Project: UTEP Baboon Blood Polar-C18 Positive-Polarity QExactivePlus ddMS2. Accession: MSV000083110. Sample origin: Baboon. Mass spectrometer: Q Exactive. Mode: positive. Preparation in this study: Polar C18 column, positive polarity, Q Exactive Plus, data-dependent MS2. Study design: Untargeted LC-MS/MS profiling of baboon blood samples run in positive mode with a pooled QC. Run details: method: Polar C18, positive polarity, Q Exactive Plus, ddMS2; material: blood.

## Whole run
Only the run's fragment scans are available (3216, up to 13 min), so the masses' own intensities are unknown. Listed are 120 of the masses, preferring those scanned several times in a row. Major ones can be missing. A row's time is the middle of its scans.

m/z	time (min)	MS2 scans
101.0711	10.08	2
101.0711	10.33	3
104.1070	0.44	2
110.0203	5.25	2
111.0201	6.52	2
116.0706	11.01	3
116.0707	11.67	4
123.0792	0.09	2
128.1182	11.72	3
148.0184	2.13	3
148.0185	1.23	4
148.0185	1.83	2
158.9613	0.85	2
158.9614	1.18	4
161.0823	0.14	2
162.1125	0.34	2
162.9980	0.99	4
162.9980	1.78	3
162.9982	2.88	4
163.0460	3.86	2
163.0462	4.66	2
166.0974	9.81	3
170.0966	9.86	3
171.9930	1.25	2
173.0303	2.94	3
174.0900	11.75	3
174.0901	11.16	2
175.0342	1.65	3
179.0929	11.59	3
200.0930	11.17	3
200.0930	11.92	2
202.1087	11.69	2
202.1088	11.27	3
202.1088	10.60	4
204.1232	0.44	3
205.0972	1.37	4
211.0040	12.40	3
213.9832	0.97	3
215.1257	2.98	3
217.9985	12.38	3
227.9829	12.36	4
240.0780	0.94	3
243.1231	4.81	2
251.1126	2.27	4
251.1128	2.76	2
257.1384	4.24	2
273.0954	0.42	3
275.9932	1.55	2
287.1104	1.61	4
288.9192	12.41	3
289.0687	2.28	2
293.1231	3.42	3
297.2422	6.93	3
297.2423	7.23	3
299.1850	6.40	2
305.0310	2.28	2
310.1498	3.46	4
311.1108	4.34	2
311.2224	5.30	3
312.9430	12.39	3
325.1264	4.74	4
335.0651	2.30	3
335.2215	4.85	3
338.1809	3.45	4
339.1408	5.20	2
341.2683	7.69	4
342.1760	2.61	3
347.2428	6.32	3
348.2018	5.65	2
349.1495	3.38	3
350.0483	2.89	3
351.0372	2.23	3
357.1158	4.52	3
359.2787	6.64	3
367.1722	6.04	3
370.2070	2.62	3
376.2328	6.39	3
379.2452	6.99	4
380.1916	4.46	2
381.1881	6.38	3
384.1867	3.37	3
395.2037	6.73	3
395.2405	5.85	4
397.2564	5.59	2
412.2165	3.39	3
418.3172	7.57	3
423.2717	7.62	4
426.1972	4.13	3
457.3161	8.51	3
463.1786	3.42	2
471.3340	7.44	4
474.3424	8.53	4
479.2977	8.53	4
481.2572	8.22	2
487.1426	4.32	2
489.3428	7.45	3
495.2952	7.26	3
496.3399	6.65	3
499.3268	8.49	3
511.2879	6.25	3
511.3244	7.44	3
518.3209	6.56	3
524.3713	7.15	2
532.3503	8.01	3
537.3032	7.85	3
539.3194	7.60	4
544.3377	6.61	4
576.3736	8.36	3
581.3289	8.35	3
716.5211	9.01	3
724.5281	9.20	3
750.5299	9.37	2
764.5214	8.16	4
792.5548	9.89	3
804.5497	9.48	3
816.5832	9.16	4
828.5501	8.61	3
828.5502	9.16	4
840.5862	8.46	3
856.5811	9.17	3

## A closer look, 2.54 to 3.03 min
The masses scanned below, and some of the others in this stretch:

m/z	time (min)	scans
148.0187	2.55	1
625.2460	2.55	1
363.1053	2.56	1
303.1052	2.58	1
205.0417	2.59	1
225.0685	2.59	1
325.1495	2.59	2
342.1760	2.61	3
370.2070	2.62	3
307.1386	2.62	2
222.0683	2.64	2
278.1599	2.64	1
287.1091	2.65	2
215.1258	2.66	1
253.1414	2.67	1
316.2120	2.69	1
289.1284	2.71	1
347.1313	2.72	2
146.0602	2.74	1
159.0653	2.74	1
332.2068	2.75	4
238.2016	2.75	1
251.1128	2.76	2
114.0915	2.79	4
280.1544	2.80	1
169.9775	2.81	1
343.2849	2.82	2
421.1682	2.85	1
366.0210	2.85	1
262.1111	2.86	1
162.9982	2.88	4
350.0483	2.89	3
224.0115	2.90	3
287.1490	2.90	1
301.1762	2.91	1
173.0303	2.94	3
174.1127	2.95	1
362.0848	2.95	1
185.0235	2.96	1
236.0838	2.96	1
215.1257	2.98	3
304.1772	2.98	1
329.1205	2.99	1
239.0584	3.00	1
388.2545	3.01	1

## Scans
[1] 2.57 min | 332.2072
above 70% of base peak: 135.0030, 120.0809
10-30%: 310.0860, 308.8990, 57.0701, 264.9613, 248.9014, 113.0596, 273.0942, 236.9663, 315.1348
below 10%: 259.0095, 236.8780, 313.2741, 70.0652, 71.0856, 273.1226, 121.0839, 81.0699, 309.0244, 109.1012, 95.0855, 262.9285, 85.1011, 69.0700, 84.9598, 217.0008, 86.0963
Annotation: Ion formula probably C16H30NO6+. This spectrum alone may not be enough to confirm it. Much of the strong signal is not assigned to this ion.

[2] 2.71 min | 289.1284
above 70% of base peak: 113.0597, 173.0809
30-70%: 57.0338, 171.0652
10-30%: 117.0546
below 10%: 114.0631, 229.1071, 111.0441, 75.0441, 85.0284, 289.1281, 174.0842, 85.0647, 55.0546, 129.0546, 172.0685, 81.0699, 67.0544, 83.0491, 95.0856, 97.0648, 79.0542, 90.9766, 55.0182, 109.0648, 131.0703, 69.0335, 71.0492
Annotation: Ion formula probably C13H21O7+.
Fragment ions: 289.1281 = precursor; 229.1071 = C11H17O5+ (loss of C2H4O2); 173.0809 = C8H13O4+; 171.0652 = C8H11O4+; 117.0546 = C5H9O3+; 113.0597 = C6H9O2+; 111.0441 = C6H7O2+; 85.0647 = C5H9O+; 85.0284 = C4H5O2+; 75.0441 = C3H7O2+; 57.0338 = C3H5O+

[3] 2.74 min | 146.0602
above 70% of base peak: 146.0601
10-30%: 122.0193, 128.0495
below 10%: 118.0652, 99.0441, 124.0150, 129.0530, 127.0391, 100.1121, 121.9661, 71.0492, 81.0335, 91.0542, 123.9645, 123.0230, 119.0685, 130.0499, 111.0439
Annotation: Composition C9H8NO+; not identified further.

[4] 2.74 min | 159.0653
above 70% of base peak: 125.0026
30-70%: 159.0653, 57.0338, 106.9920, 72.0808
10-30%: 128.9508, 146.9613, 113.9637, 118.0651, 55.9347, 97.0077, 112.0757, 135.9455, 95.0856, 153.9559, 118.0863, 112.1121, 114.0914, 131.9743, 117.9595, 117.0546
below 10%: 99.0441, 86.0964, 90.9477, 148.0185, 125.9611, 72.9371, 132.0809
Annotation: Ion C7H11O4+, likely [M+H]+ of C7H10O4; structure open. Much of the strong signal is not assigned to this ion.

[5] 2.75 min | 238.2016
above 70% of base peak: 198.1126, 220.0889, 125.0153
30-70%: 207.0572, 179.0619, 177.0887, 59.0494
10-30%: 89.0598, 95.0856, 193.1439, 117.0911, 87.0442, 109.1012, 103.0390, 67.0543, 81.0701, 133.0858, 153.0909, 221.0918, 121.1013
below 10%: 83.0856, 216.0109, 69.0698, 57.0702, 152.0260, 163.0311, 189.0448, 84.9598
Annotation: Mass differences fit C2H7N to 193.1439. Formula: undetermined. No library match.

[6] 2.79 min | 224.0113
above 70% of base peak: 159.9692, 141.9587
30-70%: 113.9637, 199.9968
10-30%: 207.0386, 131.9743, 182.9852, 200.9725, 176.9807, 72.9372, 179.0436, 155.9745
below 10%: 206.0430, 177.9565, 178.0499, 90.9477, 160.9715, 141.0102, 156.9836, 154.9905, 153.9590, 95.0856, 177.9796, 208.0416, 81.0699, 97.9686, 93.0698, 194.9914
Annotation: Likely inorganic or metal-containing ion.

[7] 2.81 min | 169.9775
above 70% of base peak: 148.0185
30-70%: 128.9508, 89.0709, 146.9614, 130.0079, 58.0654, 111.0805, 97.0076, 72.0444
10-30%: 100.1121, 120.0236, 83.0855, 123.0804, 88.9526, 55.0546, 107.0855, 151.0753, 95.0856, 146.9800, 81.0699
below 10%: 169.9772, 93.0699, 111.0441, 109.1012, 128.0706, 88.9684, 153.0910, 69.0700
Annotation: Formula: undetermined. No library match.

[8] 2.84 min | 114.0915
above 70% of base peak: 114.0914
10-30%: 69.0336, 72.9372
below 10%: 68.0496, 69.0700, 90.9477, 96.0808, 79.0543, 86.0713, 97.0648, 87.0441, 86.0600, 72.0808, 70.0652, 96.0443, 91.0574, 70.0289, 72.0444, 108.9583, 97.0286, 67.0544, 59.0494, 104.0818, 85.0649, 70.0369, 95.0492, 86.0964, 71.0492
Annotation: [M+H]+ of C6H11NO; best candidate, uncertain: Caprolactam, OC1=NCCCCC1.
Possible structures (probability): Caprolactam, OC1=NCCCCC1 as [M+H]+ (0.66); Aminocaproic acid, NCCCCCC(=O)O as [M+H-H2O]+ (0.04); something else (0.30)
Fragment ions: 114.0914 = precursor; 97.0648 = C6H9O+ (loss of NH3); 96.0808 = C6H10N+ (loss of H2O); 86.0964 = C5H12N+ (loss of CO); 86.0600 = C4H8NO+ (loss of C2H4); 85.0649 = C5H9O+ (loss of CH3N); 79.0543 = C6H7+ (loss of H2O + NH3); 72.0808 = C4H10N+ (loss of C2H2O); 72.0444 = C3H6NO+ (loss of C3H6); 71.0492 = C4H7O+ (loss of C2H5N); 70.0652 = C4H8N+ (loss of C2H4O); 70.0289 = C3H4NO+ (loss of C3H8); 69.0700 = C5H9+ (loss of CH3NO); 69.0336 = C4H5O+ (loss of C2H7N); 68.0496 = C4H6N+ (loss of C2H6O); 67.0544 = C5H7+ (loss of CH5NO); 59.0494 = C3H7O+ (loss of C3H5N)

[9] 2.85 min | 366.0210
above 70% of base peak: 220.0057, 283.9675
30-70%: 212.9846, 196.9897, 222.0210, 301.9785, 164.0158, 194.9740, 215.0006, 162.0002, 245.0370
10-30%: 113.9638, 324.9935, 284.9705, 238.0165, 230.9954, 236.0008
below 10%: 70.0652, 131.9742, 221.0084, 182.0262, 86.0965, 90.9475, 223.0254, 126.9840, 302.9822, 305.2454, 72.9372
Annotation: Likely iron adduct ion: FeC13H16N3O4S+.

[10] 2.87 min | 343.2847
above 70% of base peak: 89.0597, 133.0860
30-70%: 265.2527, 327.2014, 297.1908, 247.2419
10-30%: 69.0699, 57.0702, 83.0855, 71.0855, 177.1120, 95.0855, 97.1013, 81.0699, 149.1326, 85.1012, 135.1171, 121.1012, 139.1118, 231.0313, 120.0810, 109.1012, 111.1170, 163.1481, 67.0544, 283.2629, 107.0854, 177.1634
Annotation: Mass differences fit C2H4O2 to 283.2629. Tentative formulas, best first: C20H39O4+, score 0.57. The first would be C20H38O4 as [M+H]+. If C20H39O4+: fragment formulas: 283.2629 C18H35O2+, 265.2527 C18H33O+, 247.2419 C18H31+, 177.1634 C13H21+, 163.1481 C12H19+, 149.1326 C11H17+, 139.1118 C9H15O+, 135.1171 C10H15+, 121.1012 C9H13+, 111.1170 C8H15+, 109.1012 C8H13+, 107.0854 C8H11+, 97.1013 C7H13+, 95.0855 C7H11+, 85.1012 C6H13+, 83.0855 C6H11+, 81.0699 C6H9+, 71.0855 C5H11+, 69.0699 C5H9+, 67.0544 C5H7+, 57.0702 C4H9+. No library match. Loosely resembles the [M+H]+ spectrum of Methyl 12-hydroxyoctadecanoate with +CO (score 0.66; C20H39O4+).

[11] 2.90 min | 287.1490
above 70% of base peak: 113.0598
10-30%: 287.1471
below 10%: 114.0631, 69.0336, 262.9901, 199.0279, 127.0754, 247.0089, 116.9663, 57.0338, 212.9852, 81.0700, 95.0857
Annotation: [M+H]+ of C14H22O6; a weak lead is C=C(C)C(=O)OCCOCCOCCOC(=O)C(=C)C or something close to it.
Possible structures for C14H22O6 [M+H]+ (probability): C=C(C)C(=O)OCCOCCOCCOC(=O)C(=C)C (0.40); something else (0.60)
Fragment ions: 287.1471 = precursor; 113.0598 = C6H9O2+; 69.0336 = C4H5O+

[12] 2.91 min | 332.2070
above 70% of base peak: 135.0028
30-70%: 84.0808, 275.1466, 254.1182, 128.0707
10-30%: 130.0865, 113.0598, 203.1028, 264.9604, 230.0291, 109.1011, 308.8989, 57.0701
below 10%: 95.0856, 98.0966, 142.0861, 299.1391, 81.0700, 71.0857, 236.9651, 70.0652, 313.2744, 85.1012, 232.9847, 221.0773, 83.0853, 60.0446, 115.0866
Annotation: By mass alone: 142.0861 C7H12NO2+, 130.0865 C6H12NO2+, 128.0707 C6H10NO2+, 115.0866 C5H11N2O+, 113.0598 C6H9O2+, 109.1011 C8H13+, 98.0966 C6H12N+, 95.0856 C7H11+, 85.1012 C6H13+, 84.0808 C5H10N+, 83.0853 C6H11+, 81.0700 C6H9+, 71.0857 C5H11+, 70.0652 C4H8N+, 60.0446 C2H6NO+, 57.0701 C4H9+. Possible markers: 84.0808 (lysine or pipecolate immonium). Formula: undetermined. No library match.

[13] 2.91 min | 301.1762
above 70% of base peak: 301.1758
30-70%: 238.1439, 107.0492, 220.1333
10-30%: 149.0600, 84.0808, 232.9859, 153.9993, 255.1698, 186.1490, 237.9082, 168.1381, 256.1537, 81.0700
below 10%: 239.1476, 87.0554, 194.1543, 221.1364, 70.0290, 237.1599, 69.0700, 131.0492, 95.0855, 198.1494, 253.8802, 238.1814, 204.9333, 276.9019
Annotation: Ion formula probably C14H25N2O5+.
Fragment ions: 301.1758 = precursor; 256.1537 = C13H22NO4+ (loss of CH3NO); 255.1698 = C13H23N2O3+ (loss of CH2O2); 238.1439 = C13H20NO3+ (loss of CH5NO2); 237.1599 = C13H21N2O2+ (loss of CH2O2 + H2O); 220.1333 = C13H18NO2+; 198.1494 = C11H20NO2+; 194.1543 = C12H20NO+; 186.1490 = C10H20NO2+; 168.1381 = C10H18NO+; 149.0600 = C9H9O2+; 131.0492 = C9H7O+; 107.0492 = C7H7O+; 95.0855 = C7H11+; 87.0554 = C3H7N2O+; 84.0808 = C5H10N+; 81.0700 = C6H9+; 70.0290 = C3H4NO+; 69.0700 = C5H9+

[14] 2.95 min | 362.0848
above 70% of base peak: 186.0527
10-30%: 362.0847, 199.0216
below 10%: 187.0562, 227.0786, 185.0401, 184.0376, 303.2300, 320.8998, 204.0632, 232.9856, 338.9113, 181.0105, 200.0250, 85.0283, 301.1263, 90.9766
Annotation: Ion C15H17NNaO8+, likely [M+Na]+ of C15H17NO8; structure open. Likely class: Organooxygen compounds.
Possible structures for C15H17NO8 [M+Na]+ (probability): 6-Hydroxy-5-methoxyindole glucuronide, COc1cc2cc[nH]c2cc1OC1OC(C(=O)O)C(O)C(O)C1O (0.07); 5-Hydroxy-6-methoxyindole glucuronide, COc1cc2[nH]ccc2cc1OC1OC(C(=O)O)C(O)C(O)C1O (0.03); something else (0.90)
Fragment ions: 362.0847 = precursor; 199.0216 = C6H8NaO6+; 186.0527 = C9H9NNaO2+

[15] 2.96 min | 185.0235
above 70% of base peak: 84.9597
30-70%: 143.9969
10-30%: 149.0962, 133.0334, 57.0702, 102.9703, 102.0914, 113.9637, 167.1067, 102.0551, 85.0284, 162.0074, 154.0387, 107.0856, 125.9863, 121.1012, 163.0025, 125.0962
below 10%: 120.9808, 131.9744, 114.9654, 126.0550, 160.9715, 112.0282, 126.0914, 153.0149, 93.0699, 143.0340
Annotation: Formula: undetermined. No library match.

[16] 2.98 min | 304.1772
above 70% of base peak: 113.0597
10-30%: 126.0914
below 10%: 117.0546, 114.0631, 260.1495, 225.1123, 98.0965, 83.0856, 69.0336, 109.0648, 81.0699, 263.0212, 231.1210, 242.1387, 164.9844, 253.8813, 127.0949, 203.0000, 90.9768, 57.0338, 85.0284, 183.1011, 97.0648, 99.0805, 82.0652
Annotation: By mass alone: 126.0914 C7H12NO+, 117.0546 C5H9O3+, 113.0597 C6H9O2+. Formula: undetermined. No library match.

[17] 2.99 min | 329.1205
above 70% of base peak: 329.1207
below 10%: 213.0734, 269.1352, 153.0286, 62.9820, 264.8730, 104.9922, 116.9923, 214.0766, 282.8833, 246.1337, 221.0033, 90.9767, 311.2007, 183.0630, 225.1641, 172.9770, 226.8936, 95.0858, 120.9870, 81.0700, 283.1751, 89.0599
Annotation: By mass alone: 95.0858 C7H11+, 89.0599 C4H9O2+, 81.0700 C6H9+. Tentative formulas, best first: C19H21O3S+, score 0.09. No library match.

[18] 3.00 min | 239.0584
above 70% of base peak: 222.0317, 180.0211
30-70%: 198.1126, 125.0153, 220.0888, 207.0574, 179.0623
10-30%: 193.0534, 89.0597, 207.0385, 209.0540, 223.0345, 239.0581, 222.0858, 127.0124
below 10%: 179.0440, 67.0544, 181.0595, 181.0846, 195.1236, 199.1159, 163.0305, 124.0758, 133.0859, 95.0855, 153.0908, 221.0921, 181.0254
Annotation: Ion formula probably C11H12ClN2O2+.
Possible structures for C11H11ClN2O2 [M+H]+ (probability): NC(Cc1c[nH]c2cc(Cl)ccc12)C(=O)O (0.15); NC(Cc1c[nH]c2c(Cl)cccc12)C(=O)O (0.05); 2-amino-3-(4-chloro-1H-indol-3-yl)propanoic acid, NC(Cc1c[nH]c2cccc(Cl)c12)C(=O)O (0.04); something else (0.76)
Fragment ions: 239.0581 = precursor; 222.0317 = C11H9ClNO2+ (loss of NH3); 193.0534 = C10H10ClN2+ (loss of CH2O2); 180.0211 = C9H7ClNO+ (loss of C2H5NO); 163.0305 = C10H8Cl+ (loss of CH4N2O2); 125.0153 = C7H6Cl+; 124.0758 = C7H10NO+; 95.0855 = C7H11+; 67.0544 = C5H7+

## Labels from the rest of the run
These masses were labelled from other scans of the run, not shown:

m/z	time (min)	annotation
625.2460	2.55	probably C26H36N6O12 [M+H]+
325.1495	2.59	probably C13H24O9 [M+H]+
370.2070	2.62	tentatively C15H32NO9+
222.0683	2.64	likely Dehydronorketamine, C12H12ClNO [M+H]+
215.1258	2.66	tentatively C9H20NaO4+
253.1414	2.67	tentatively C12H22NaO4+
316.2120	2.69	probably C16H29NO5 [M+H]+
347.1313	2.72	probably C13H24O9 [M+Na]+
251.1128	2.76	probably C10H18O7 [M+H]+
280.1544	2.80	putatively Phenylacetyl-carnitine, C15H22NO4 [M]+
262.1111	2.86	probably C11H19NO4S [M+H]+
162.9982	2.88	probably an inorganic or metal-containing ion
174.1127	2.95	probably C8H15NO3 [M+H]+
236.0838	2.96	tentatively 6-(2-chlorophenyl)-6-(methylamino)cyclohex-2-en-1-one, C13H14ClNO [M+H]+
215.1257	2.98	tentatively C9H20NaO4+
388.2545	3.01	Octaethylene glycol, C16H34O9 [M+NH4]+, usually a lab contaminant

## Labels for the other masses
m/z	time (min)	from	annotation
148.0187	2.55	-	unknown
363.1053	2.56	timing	probably [M+K]+ of the molecule that gives 325.1495 (C13H24O9)
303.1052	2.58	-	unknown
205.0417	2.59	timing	probably [M+H-NH3]+ of the molecule that gives 222.0683 (likely Dehydronorketamine)
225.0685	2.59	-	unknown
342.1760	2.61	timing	probably [M+NH4]+ of the molecule that gives 325.1495 (C13H24O9)
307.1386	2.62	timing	probably [M+H-H2O]+ of the molecule that gives 325.1495 (C13H24O9)
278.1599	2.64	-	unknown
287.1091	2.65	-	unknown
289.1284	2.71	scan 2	tentatively C13H21O7+
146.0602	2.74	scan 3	probably C9H8NO+
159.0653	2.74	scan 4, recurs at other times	probably C7H10O4 [M+H]+ (the spectrum may be mixed) (perhaps background, or a peak's tail)
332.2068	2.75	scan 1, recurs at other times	tentatively C16H30NO6+ (the spectrum may be mixed) (perhaps background, or a peak's tail)
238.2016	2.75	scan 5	unknown
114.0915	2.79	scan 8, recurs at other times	tentatively Caprolactam, C6H11NO [M+H]+, usually a lab contaminant (perhaps background, or a peak's tail)
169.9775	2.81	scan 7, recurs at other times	unknown (perhaps background, or a peak's tail)
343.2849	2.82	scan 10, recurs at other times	unknown (perhaps background, or a peak's tail)
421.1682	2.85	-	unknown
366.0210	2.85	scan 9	probably an iron adduct ion
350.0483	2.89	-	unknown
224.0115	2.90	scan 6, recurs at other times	probably an inorganic or metal-containing ion (perhaps background, or a peak's tail)
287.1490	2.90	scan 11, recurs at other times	tentatively C=C(C)C(=O)OCCOCCOCCOC(=O)C(=C)C or an isomer, C14H22O6 [M+H]+, usually a lab contaminant (perhaps background, or a peak's tail)
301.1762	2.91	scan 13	tentatively C14H25N2O5+
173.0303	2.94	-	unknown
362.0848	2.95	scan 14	probably C15H17NO8 [M+Na]+
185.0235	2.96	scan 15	unknown
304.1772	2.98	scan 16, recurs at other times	unknown (perhaps background, or a peak's tail)
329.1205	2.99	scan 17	unknown
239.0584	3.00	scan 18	tentatively C11H12ClN2O2+

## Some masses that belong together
- At 2.59 min, 4 masses probably come from one molecule, C13H24O9: 325.1495 [M+H]+, 342.1760 [M+NH4]+, 363.1053 [M+K]+ and 307.1386 [M+H-H2O]+.
- At 2.64 min, 2 masses probably come from one molecule, likely Dehydronorketamine (C12H12ClNO): 222.0683 [M+H]+ and 205.0417 [M+H-NH3]+.